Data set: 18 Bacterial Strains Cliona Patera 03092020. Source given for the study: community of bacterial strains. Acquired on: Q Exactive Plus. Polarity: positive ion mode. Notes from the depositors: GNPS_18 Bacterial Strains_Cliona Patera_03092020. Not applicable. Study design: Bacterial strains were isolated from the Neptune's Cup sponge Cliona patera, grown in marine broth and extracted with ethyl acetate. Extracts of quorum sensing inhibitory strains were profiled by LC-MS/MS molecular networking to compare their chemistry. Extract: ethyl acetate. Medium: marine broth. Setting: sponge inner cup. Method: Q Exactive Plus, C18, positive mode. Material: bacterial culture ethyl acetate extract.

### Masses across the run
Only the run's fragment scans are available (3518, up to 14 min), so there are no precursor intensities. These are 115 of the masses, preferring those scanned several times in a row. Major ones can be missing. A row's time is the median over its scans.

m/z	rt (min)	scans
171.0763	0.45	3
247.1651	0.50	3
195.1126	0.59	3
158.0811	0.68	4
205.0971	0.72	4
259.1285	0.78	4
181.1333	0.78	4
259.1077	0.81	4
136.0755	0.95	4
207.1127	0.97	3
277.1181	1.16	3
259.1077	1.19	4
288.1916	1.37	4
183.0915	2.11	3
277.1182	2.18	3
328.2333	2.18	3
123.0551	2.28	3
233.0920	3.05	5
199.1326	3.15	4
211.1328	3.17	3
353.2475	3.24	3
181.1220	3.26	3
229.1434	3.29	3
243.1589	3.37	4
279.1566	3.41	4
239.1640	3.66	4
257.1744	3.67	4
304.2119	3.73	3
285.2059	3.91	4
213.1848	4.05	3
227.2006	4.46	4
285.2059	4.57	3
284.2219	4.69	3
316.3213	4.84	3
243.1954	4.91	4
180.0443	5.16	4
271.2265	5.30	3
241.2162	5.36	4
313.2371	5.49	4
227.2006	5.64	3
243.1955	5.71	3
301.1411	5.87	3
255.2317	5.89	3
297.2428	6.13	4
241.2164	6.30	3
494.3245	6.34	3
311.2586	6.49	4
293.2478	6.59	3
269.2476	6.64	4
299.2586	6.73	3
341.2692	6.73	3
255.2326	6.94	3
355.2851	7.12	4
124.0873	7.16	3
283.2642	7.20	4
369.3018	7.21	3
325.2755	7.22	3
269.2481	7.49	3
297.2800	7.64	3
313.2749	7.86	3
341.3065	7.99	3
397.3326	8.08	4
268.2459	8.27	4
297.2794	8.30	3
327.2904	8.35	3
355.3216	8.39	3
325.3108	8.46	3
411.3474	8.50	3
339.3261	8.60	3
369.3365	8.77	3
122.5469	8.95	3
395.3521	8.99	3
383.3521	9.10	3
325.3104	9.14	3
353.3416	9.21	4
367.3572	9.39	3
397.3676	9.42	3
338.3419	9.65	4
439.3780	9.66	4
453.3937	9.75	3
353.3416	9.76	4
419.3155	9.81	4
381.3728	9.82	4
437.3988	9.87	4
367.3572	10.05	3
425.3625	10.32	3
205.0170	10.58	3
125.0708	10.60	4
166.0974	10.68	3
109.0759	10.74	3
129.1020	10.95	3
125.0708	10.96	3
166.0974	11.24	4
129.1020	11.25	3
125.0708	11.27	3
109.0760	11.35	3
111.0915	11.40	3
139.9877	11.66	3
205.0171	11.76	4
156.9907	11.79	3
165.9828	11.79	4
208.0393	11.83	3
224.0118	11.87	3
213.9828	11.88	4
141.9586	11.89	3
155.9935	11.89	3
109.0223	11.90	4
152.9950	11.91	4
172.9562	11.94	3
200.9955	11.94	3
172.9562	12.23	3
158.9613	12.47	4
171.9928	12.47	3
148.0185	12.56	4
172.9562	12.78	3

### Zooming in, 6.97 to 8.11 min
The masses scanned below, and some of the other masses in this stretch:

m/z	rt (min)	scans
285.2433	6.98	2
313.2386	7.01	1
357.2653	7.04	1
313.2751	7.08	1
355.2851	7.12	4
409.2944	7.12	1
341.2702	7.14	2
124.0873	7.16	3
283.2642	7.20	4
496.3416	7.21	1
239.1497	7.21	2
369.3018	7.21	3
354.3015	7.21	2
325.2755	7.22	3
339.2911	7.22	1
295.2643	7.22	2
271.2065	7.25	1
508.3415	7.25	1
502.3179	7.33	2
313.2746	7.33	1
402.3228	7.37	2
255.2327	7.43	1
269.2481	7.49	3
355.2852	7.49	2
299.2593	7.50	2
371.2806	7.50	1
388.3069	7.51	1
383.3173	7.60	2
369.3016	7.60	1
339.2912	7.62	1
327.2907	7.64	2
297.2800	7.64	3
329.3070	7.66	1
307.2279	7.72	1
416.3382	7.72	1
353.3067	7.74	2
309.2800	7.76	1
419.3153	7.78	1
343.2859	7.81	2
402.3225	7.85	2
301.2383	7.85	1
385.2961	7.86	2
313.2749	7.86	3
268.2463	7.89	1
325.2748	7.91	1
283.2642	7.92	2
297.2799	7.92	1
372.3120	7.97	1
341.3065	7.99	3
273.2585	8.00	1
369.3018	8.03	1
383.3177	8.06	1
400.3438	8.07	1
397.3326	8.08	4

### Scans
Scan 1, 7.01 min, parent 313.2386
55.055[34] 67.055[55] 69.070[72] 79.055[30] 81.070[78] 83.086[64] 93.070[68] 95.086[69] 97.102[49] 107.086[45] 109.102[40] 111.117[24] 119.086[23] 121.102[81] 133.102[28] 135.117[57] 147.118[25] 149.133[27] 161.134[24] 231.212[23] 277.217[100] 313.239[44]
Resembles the [M+H-H2O]+ spectrum of FA 18:2;O3 (m/z 311.2217); the precursor differs by +H2. That gives C18H33O4+. Most simply two more hydrogens (a reduced form), position undetermined. Treat the relationship as a lead only.
Peak assignments:
55.055 = C4H7+
67.055 = C5H7+
69.070 = C5H9+
79.055 = C6H7+
81.070 = C6H9+
83.086 = C6H11+
93.070 = C7H9+
95.086 = C7H11+
97.102 = C7H13+
107.086 = C8H11+
109.102 = C8H13+
111.117 = C8H15+
119.086 = C9H11+
121.102 = C9H13+ loss of C9H20O4
133.102 = C10H13+
135.117 = C10H15+ loss of C8H18O4
147.118 = C11H15+
149.133 = C11H17+ loss of C7H16O4
231.212 = C17H27+
277.217 = C18H29O2+ loss of 2 H2O
313.239 = precursor

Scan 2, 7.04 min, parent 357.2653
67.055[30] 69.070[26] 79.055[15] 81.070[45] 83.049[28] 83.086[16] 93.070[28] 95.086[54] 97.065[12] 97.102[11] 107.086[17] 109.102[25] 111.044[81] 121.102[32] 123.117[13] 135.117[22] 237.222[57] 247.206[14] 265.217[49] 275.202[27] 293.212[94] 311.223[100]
Ion C20H37O5+, likely [M+H]+ of C20H36O5; structure open.
Peak assignments:
67.055 = C5H7+
69.070 = C5H9+
79.055 = C6H7+
81.070 = C6H9+
83.049 = C5H7O+
83.086 = C6H11+
93.070 = C7H9+
95.086 = C7H11+
97.065 = C6H9O+
97.102 = C7H13+
107.086 = C8H11+
109.102 = C8H13+
111.044 = C6H7O2+
121.102 = C9H13+
123.117 = C9H15+
135.117 = C10H15+
237.222 = C16H29O+ loss of C4H8O4
247.206 = C17H27O+
265.217 = C17H29O2+ loss of C3H8O3
275.202 = C18H27O2+
293.212 = C18H29O3+
311.223 = C18H31O4+ loss of C2H6O

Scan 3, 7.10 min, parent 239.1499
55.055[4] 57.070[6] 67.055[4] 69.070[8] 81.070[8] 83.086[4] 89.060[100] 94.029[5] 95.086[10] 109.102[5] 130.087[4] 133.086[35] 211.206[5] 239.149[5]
[M+H]+ of C10H22O6, probably pentaethylene glycol, OCCOCCOCCOCCOCCO. Likely class: Organooxygen compounds.
Possible structures for C10H22O6 [M+H]+ (probability):
pentaethylene glycol, OCCOCCOCCOCCOCCO: 85%
not listed: 15%
Peak assignments:
55.055 = C4H7+
57.070 = C4H9+ loss of C6H14O6
67.055 = C5H7+
69.070 = C5H9+
81.070 = C6H9+
83.086 = C6H11+
89.060 = C4H9O2+ loss of C6H14O4
95.086 = C7H11+
109.102 = C8H13+
133.086 = C6H13O3+ loss of C4H10O3
239.149 = precursor

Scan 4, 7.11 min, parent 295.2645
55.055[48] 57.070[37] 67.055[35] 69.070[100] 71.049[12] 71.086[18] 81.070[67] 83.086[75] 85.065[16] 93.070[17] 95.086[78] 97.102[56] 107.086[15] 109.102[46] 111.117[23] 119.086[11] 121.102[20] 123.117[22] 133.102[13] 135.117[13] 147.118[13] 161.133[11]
Composition C19H35O2+; not identified further.
Peak assignments:
55.055 = C4H7+
57.070 = C4H9+
67.055 = C5H7+
69.070 = C5H9+
71.049 = C4H7O+
71.086 = C5H11+
81.070 = C6H9+
83.086 = C6H11+
85.065 = C5H9O+
93.070 = C7H9+
95.086 = C7H11+
97.102 = C7H13+ loss of C12H22O2
107.086 = C8H11+ loss of C11H24O2
109.102 = C8H13+ loss of C11H22O2
111.117 = C8H15+ loss of C11H20O2
119.086 = C9H11+
121.102 = C9H13+ loss of C10H22O2
123.117 = C9H15+ loss of C10H20O2
133.102 = C10H13+
135.117 = C10H15+ loss of C9H20O2
147.118 = C11H15+
161.133 = C12H17+

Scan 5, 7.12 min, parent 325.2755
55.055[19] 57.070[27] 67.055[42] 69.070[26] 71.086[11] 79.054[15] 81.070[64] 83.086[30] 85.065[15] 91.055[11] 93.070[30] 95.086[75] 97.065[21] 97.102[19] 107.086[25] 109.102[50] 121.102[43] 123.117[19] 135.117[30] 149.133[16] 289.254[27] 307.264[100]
Composition C20H37O3+; not identified further.
Peak assignments:
55.055 = C4H7+
57.070 = C4H9+
67.055 = C5H7+
69.070 = C5H9+
71.086 = C5H11+
79.054 = C6H7+
81.070 = C6H9+
83.086 = C6H11+
85.065 = C5H9O+
91.055 = C7H7+
93.070 = C7H9+
95.086 = C7H11+
97.065 = C6H9O+
97.102 = C7H13+
107.086 = C8H11+
109.102 = C8H13+
121.102 = C9H13+
123.117 = C9H15+
135.117 = C10H15+ loss of C10H22O3
149.133 = C11H17+ loss of C9H20O3
289.254 = C20H33O+ loss of 2 H2O
307.264 = C20H35O2+ loss of H2O

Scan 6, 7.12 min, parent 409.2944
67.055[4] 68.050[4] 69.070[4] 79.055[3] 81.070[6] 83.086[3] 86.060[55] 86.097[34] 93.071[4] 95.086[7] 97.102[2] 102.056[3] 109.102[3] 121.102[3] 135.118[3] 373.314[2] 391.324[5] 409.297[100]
By mass alone: 109.102 C8H13+, 95.086 C7H11+, 93.071 C7H9+, 86.097 C5H12N+, 86.060 C4H8NO+, 83.086 C6H11+, 81.070 C6H9+, 69.070 C5H9+, 68.050 C4H6N+, 67.055 C5H7+. Commonly read as 86.097 (leucine or isoleucine immonium), though other structures fit.

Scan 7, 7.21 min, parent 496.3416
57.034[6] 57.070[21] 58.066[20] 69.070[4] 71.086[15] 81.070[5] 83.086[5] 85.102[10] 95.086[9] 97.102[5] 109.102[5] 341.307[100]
The ion is best explained as C24H51NO7P+.
Peak assignments:
57.034 = C3H5O+
57.070 = C4H9+
58.066 = C3H8N+
69.070 = C5H9+
71.086 = C5H11+
81.070 = C6H9+
83.086 = C6H11+
85.102 = C6H13+
95.086 = C7H11+
97.102 = C7H13+
109.102 = C8H13+
341.307 = C21H41O3+ loss of C3H10NO4P

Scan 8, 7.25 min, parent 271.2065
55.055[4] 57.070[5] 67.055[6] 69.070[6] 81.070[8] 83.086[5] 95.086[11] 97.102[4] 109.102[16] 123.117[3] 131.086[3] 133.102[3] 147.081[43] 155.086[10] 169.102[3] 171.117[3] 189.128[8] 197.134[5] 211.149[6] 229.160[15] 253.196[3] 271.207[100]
Composition C19H27O+; not identified further.
Peak assignments:
55.055 = C4H7+
57.070 = C4H9+
67.055 = C5H7+
69.070 = C5H9+
81.070 = C6H9+ loss of C13H18O
83.086 = C6H11+ loss of C13H16O
95.086 = C7H11+ loss of C12H16O
97.102 = C7H13+ loss of C12H14O
109.102 = C8H13+ loss of C11H14O
123.117 = C9H15+ loss of C10H12O
131.086 = C10H11+ loss of C9H16O
133.102 = C10H13+ loss of C9H14O
147.081 = C10H11O+ loss of C9H16
155.086 = C12H11+ loss of C7H16O
171.117 = C13H15+ loss of C6H12O
189.128 = C13H17O+ loss of C6H10
211.149 = C16H19+ loss of C3H8O
229.160 = C16H21O+ loss of C3H6
253.196 = C19H25+ loss of H2O
271.207 = precursor

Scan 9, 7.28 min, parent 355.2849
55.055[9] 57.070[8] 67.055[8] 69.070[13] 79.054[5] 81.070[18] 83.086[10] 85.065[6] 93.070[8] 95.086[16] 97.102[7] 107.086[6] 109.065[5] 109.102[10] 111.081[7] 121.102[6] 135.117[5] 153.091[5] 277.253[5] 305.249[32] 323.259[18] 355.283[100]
Composition C21H39O4+; not identified further.
Peak assignments:
55.055 = C4H7+
57.070 = C4H9+
67.055 = C5H7+
69.070 = C5H9+
79.054 = C6H7+
81.070 = C6H9+
83.086 = C6H11+
85.065 = C5H9O+
93.070 = C7H9+
95.086 = C7H11+
97.102 = C7H13+
107.086 = C8H11+
109.065 = C7H9O+
109.102 = C8H13+
111.081 = C7H11O+
121.102 = C9H13+
135.117 = C10H15+
153.091 = C9H13O2+
277.253 = C19H33O+ loss of C2H6O3
305.249 = C20H33O2+
323.259 = C20H35O3+ loss of CH4O
355.283 = precursor

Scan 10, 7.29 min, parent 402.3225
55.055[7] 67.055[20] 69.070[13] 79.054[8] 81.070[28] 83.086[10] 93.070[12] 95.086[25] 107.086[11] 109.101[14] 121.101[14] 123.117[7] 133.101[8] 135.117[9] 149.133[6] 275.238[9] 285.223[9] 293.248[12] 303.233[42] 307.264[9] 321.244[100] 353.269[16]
Ion C22H44NO5+, likely [M+NH4]+ of C22H40O5; structure open.
Peak assignments:
55.055 = C4H7+
67.055 = C5H7+
69.070 = C5H9+
79.054 = C6H7+
81.070 = C6H9+
83.086 = C6H11+
93.070 = C7H9+
95.086 = C7H11+
107.086 = C8H11+
109.101 = C8H13+
121.101 = C9H13+
123.117 = C9H15+
133.101 = C10H13+
135.117 = C10H15+
149.133 = C11H17+
285.223 = C20H29O+
293.248 = C19H33O2+
303.233 = C20H31O2+
307.264 = C20H35O2+
321.244 = C20H33O3+
353.269 = C21H37O4+

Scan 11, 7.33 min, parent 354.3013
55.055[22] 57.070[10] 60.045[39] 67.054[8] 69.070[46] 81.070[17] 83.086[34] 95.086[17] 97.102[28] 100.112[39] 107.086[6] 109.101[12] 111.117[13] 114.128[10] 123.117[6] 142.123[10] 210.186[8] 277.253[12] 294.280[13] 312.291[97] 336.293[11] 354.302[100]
Ion C21H40NO3+, likely [M+H]+ of C21H39NO3; structure open.
Peak assignments:
55.055 = C4H7+
57.070 = C4H9+
60.045 = C2H6NO+
67.054 = C5H7+
69.070 = C5H9+
81.070 = C6H9+
83.086 = C6H11+
95.086 = C7H11+
97.102 = C7H13+
100.112 = C6H14N+
107.086 = C8H11+
109.101 = C8H13+
111.117 = C8H15+
114.128 = C7H16N+
123.117 = C9H15+
142.123 = C8H16NO+
210.186 = C13H24NO+ loss of C8H16O2
277.253 = C19H33O+ loss of C2H7NO2
294.280 = C19H36NO+ loss of C2H4O2
312.291 = C19H38NO2+ loss of C2H2O
354.302 = precursor

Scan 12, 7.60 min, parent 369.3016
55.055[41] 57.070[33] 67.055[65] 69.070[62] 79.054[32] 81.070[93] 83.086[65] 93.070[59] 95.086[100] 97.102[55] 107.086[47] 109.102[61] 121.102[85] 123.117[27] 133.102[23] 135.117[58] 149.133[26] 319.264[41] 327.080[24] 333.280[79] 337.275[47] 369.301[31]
Composition C22H41O4+; not identified further.
Peak assignments:
55.055 = C4H7+
57.070 = C4H9+
67.055 = C5H7+
69.070 = C5H9+
79.054 = C6H7+
81.070 = C6H9+
83.086 = C6H11+
93.070 = C7H9+
95.086 = C7H11+
97.102 = C7H13+
107.086 = C8H11+
109.102 = C8H13+
121.102 = C9H13+
123.117 = C9H15+
133.102 = C10H13+
135.117 = C10H15+
149.133 = C11H17+
319.264 = C21H35O2+
333.280 = C22H37O2+ loss of 2 H2O
337.275 = C21H37O3+ loss of CH4O
369.301 = precursor

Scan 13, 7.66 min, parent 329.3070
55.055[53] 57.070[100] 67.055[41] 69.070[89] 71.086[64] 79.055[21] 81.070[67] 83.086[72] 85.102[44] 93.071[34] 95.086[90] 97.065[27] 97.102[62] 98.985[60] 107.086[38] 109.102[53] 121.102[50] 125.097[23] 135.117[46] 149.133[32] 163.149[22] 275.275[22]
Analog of Methyl 12-hydroxyoctadecanoate (CCCCCCC(O)CCCCCCCCCCC(=O)OC); mass difference +14.0157, +CH2. That gives C20H40O3 ([M+H]+). Likely change: one more CH2 (methylated form or homolog). Treat the relationship as a lead only.
Peak assignments:
55.055 = C4H7+
57.070 = C4H9+
67.055 = C5H7+
69.070 = C5H9+
71.086 = C5H11+
79.055 = C6H7+
81.070 = C6H9+
83.086 = C6H11+
85.102 = C6H13+
93.071 = C7H9+
95.086 = C7H11+
97.065 = C6H9O+
97.102 = C7H13+
107.086 = C8H11+
109.102 = C8H13+
121.102 = C9H13+
125.097 = C8H13O+
135.117 = C10H15+
149.133 = C11H17+
163.149 = C12H19+

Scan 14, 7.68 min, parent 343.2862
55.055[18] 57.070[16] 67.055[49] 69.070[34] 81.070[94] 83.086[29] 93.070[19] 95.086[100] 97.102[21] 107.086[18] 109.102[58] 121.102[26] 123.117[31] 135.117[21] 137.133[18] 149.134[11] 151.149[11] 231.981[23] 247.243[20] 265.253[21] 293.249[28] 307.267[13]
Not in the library, but it fragments like FA 18:1;O2 offset by +28.0313 = +C2H4. Ion C20H39O4+, neutral C20H38O4. The link is tentative.
Peak assignments:
55.055 = C4H7+
57.070 = C4H9+
67.055 = C5H7+
69.070 = C5H9+
81.070 = C6H9+
83.086 = C6H11+
93.070 = C7H9+
95.086 = C7H11+
97.102 = C7H13+
107.086 = C8H11+
109.102 = C8H13+
121.102 = C9H13+
123.117 = C9H15+
135.117 = C10H15+
137.133 = C10H17+

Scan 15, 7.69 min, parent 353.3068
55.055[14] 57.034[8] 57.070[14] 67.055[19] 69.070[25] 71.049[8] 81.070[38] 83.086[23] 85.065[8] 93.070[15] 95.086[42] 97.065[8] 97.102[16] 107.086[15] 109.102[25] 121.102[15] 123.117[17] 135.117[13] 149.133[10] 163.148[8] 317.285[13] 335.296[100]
Composition C22H41O3+; not identified further.
Peak assignments:
55.055 = C4H7+
57.034 = C3H5O+
57.070 = C4H9+
67.055 = C5H7+
69.070 = C5H9+
71.049 = C4H7O+
81.070 = C6H9+
83.086 = C6H11+
85.065 = C5H9O+
93.070 = C7H9+
95.086 = C7H11+
97.065 = C6H9O+
97.102 = C7H13+
107.086 = C8H11+
109.102 = C8H13+
121.102 = C9H13+
123.117 = C9H15+
135.117 = C10H15+
149.133 = C11H17+
163.148 = C12H19+ loss of C10H22O3
317.285 = C22H37O+ loss of 2 H2O
335.296 = C22H39O2+ loss of H2O

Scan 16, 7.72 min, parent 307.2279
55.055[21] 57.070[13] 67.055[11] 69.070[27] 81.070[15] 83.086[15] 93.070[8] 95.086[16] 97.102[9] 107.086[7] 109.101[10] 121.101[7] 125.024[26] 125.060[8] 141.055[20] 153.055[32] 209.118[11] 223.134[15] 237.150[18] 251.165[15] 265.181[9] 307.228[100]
Composition C19H31O3+; not identified further.
Peak assignments:
55.055 = C4H7+
57.070 = C4H9+
67.055 = C5H7+
69.070 = C5H9+
81.070 = C6H9+
83.086 = C6H11+
93.070 = C7H9+
95.086 = C7H11+
97.102 = C7H13+
107.086 = C8H11+
109.101 = C8H13+ loss of C11H18O3
121.101 = C9H13+ loss of C10H18O3
125.024 = C6H5O3+ loss of C13H26
125.060 = C7H9O2+ loss of C12H22O
141.055 = C7H9O3+ loss of C12H22
153.055 = C8H9O3+ loss of C11H22
209.118 = C12H17O3+ loss of C7H14
223.134 = C13H19O3+ loss of C6H12
237.150 = C14H21O3+ loss of C5H10
251.165 = C15H23O3+ loss of C4H8
265.181 = C16H25O3+ loss of C3H6
307.228 = precursor

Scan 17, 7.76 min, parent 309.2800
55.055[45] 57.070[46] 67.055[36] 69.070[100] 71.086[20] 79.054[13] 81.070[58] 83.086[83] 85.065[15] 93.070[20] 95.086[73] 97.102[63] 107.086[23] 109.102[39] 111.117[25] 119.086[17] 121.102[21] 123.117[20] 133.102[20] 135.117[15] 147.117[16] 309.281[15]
Composition C20H37O2+; not identified further.
Peak assignments:
55.055 = C4H7+
57.070 = C4H9+
67.055 = C5H7+
69.070 = C5H9+
71.086 = C5H11+
79.054 = C6H7+
81.070 = C6H9+
83.086 = C6H11+
85.065 = C5H9O+
93.070 = C7H9+
95.086 = C7H11+
97.102 = C7H13+
107.086 = C8H11+
109.102 = C8H13+
111.117 = C8H15+ loss of C12H22O2
119.086 = C9H11+
121.102 = C9H13+ loss of C11H24O2
123.117 = C9H15+ loss of C11H22O2
133.102 = C10H13+
135.117 = C10H15+ loss of C10H22O2
147.117 = C11H15+
309.281 = precursor

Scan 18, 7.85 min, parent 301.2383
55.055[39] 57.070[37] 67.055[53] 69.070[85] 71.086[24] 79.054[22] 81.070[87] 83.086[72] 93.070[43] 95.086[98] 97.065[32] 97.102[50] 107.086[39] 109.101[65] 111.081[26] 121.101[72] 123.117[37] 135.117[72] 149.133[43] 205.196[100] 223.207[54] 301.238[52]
Ion C17H33O4+, likely [M+H]+ of C17H32O4; structure open.
Peak assignments:
55.055 = C4H7+
57.070 = C4H9+
67.055 = C5H7+
69.070 = C5H9+
71.086 = C5H11+
79.054 = C6H7+
81.070 = C6H9+
83.086 = C6H11+
93.070 = C7H9+
95.086 = C7H11+
97.065 = C6H9O+
97.102 = C7H13+
107.086 = C8H11+
109.101 = C8H13+ loss of C9H20O4
111.081 = C7H11O+ loss of C10H22O3
121.101 = C9H13+
123.117 = C9H15+ loss of C8H18O4
135.117 = C10H15+
149.133 = C11H17+
205.196 = C15H25+
223.207 = C15H27O+ loss of C2H6O3
301.238 = precursor

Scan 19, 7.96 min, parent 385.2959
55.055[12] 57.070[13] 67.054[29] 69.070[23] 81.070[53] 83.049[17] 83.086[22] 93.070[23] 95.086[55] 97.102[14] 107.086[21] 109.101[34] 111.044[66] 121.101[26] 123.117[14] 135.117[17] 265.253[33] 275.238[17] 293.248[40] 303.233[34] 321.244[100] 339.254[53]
Composition C22H41O5+; not identified further.
Peak assignments:
55.055 = C4H7+
57.070 = C4H9+
67.054 = C5H7+
69.070 = C5H9+
81.070 = C6H9+
83.049 = C5H7O+
83.086 = C6H11+
93.070 = C7H9+
95.086 = C7H11+
97.102 = C7H13+
107.086 = C8H11+
109.101 = C8H13+
111.044 = C6H7O2+
121.101 = C9H13+
123.117 = C9H15+
135.117 = C10H15+
265.253 = C18H33O+ loss of C4H8O4
275.238 = C19H31O+
293.248 = C19H33O2+ loss of C3H8O3
303.233 = C20H31O2+
321.244 = C20H33O3+
339.254 = C20H35O4+ loss of C2H6O

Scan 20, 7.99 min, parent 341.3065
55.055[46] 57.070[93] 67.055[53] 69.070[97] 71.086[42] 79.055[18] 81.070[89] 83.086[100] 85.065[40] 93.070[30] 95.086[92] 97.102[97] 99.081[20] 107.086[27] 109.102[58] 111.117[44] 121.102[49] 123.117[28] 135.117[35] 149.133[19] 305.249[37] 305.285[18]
Level 3: related to FA 22:1, with +O -CH2 (+1.9793 Da). Likely C21H40O3, observed as [M+H]+.
Peak assignments:
55.055 = C4H7+
57.070 = C4H9+
67.055 = C5H7+
69.070 = C5H9+
71.086 = C5H11+
79.055 = C6H7+
81.070 = C6H9+
83.086 = C6H11+
85.065 = C5H9O+
93.070 = C7H9+
95.086 = C7H11+
97.102 = C7H13+
99.081 = C6H11O+
107.086 = C8H11+
109.102 = C8H13+
111.117 = C8H15+
121.102 = C9H13+
123.117 = C9H15+
135.117 = C10H15+
149.133 = C11H17+
305.285 = C21H37O+ loss of 2 H2O

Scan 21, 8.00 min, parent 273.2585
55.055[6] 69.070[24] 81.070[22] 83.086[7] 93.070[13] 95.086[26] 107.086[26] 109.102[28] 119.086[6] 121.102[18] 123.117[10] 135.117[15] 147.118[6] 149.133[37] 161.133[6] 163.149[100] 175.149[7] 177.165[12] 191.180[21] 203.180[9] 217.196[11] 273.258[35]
Composition C20H33+; not identified further.
Peak assignments:
55.055 = C4H7+
69.070 = C5H9+
81.070 = C6H9+ loss of C14H24
83.086 = C6H11+ loss of C14H22
93.070 = C7H9+ loss of C13H24
95.086 = C7H11+ loss of C13H22
107.086 = C8H11+ loss of C12H22
109.102 = C8H13+ loss of C12H20
119.086 = C9H11+ loss of C11H22
121.102 = C9H13+ loss of C11H20
123.117 = C9H15+ loss of C11H18
135.117 = C10H15+ loss of C10H18
147.118 = C11H15+ loss of C9H18
149.133 = C11H17+ loss of C9H16
161.133 = C12H17+ loss of C8H16
163.149 = C12H19+ loss of C8H14
175.149 = C13H19+ loss of C7H14
177.165 = C13H21+ loss of C7H12
191.180 = C14H23+ loss of C6H10
203.180 = C15H23+ loss of C5H10
217.196 = C16H25+ loss of C4H8
273.258 = precursor

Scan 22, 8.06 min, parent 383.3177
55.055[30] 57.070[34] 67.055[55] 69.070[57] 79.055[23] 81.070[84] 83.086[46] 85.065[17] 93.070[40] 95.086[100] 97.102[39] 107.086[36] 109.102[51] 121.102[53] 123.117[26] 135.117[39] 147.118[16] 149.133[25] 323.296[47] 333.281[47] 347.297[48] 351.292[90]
Composition C23H43O4+; not identified further.
Possible structures for C23H42O4 [M+H]+ (probability):
[(E,2S)-2-hydroxy-4-oxohenicos-12-enyl] acetate, CCCCCCCCC=CCCCCCCCC(=O)CC(O)COC(C)=O: 10%
not listed: 90%
Peak assignments:
55.055 = C4H7+
57.070 = C4H9+
67.055 = C5H7+
69.070 = C5H9+
79.055 = C6H7+
81.070 = C6H9+
83.086 = C6H11+
85.065 = C5H9O+
93.070 = C7H9+
95.086 = C7H11+
97.102 = C7H13+
107.086 = C8H11+
109.102 = C8H13+
121.102 = C9H13+
123.117 = C9H15+
135.117 = C10H15+
147.118 = C11H15+
149.133 = C11H17+

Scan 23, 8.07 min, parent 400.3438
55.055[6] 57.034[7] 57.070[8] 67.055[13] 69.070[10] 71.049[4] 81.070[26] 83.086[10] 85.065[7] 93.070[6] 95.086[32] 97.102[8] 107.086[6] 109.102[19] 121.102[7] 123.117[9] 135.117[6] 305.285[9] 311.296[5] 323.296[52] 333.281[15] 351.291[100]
Ion C23H46NO4+, likely [M+NH4]+ of C23H42O4; structure open.
Peak assignments:
55.055 = C4H7+
57.034 = C3H5O+
57.070 = C4H9+
67.055 = C5H7+
69.070 = C5H9+
71.049 = C4H7O+
81.070 = C6H9+
83.086 = C6H11+
85.065 = C5H9O+
93.070 = C7H9+
95.086 = C7H11+
97.102 = C7H13+
107.086 = C8H11+
109.102 = C8H13+
121.102 = C9H13+
123.117 = C9H15+
135.117 = C10H15+
305.285 = C21H37O+
333.281 = C22H37O2+
351.291 = C22H39O3+

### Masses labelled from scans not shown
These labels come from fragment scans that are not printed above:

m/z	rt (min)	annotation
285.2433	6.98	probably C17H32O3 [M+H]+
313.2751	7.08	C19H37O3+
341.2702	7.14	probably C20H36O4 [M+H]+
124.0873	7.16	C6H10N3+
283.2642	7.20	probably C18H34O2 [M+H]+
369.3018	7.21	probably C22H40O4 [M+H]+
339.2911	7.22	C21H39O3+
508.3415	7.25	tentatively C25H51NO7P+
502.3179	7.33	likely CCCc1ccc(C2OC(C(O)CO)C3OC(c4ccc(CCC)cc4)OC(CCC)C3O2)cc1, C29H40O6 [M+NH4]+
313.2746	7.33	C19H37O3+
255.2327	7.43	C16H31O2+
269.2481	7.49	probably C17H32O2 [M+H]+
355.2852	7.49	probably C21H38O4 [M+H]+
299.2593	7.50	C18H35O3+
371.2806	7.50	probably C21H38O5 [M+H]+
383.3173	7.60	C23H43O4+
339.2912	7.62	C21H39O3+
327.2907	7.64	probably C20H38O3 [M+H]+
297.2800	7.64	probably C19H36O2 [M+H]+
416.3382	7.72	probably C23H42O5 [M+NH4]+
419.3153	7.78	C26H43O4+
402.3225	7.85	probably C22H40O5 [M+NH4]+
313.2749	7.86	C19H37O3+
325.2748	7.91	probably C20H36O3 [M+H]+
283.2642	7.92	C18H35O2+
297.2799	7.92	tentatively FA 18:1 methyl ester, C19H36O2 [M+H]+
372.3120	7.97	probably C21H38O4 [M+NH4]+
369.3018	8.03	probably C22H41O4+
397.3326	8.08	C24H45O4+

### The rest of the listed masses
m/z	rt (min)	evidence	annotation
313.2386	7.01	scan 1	C18H33O4+
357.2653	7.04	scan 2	probably C20H36O5 [M+H]+
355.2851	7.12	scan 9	C21H39O4+
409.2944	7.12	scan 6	unknown
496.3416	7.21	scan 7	C24H51NO7P+
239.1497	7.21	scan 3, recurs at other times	likely pentaethylene glycol, C10H22O6 [M+H]+, usually a lab contaminant (perhaps background, or a peak's tail)
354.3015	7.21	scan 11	probably C21H39NO3 [M+H]+
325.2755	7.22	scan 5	C20H37O3+
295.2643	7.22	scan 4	C19H35O2+
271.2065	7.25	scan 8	C19H27O+
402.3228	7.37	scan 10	probably C22H40O5 [M+NH4]+
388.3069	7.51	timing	probably [M+NH4]+ of the molecule that gives 371.2806 (C21H38O5)
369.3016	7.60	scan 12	C22H41O4+
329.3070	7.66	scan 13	probably C20H40O3 [M+H]+
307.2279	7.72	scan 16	C19H31O3+
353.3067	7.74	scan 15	C22H41O3+
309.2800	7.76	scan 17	C20H37O2+
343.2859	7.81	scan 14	C20H39O4+
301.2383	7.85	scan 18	probably C17H32O4 [M+H]+
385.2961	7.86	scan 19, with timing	probably [M+H]+ of the molecule that gives 402.3225 (C22H40O5)
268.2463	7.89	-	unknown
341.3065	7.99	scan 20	probably C21H40O3 [M+H]+
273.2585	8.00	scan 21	C20H33+
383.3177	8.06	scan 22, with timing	probably [M+H]+ of the molecule that gives 400.3438 (C23H42O4)
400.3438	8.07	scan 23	probably C23H42O4 [M+NH4]+

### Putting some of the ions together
- At 7.50 min, 2 masses probably come from one molecule, C21H38O5: 371.2806 [M+H]+ and 388.3069 [M+NH4]+.
- At 7.85 min, 2 masses probably come from one molecule, C22H40O5: 402.3225 [M+NH4]+ and 385.2961 [M+H]+.
- At 8.07 min, 2 masses probably come from one molecule, C23H42O4: 400.3438 [M+NH4]+ and 383.3177 [M+H]+.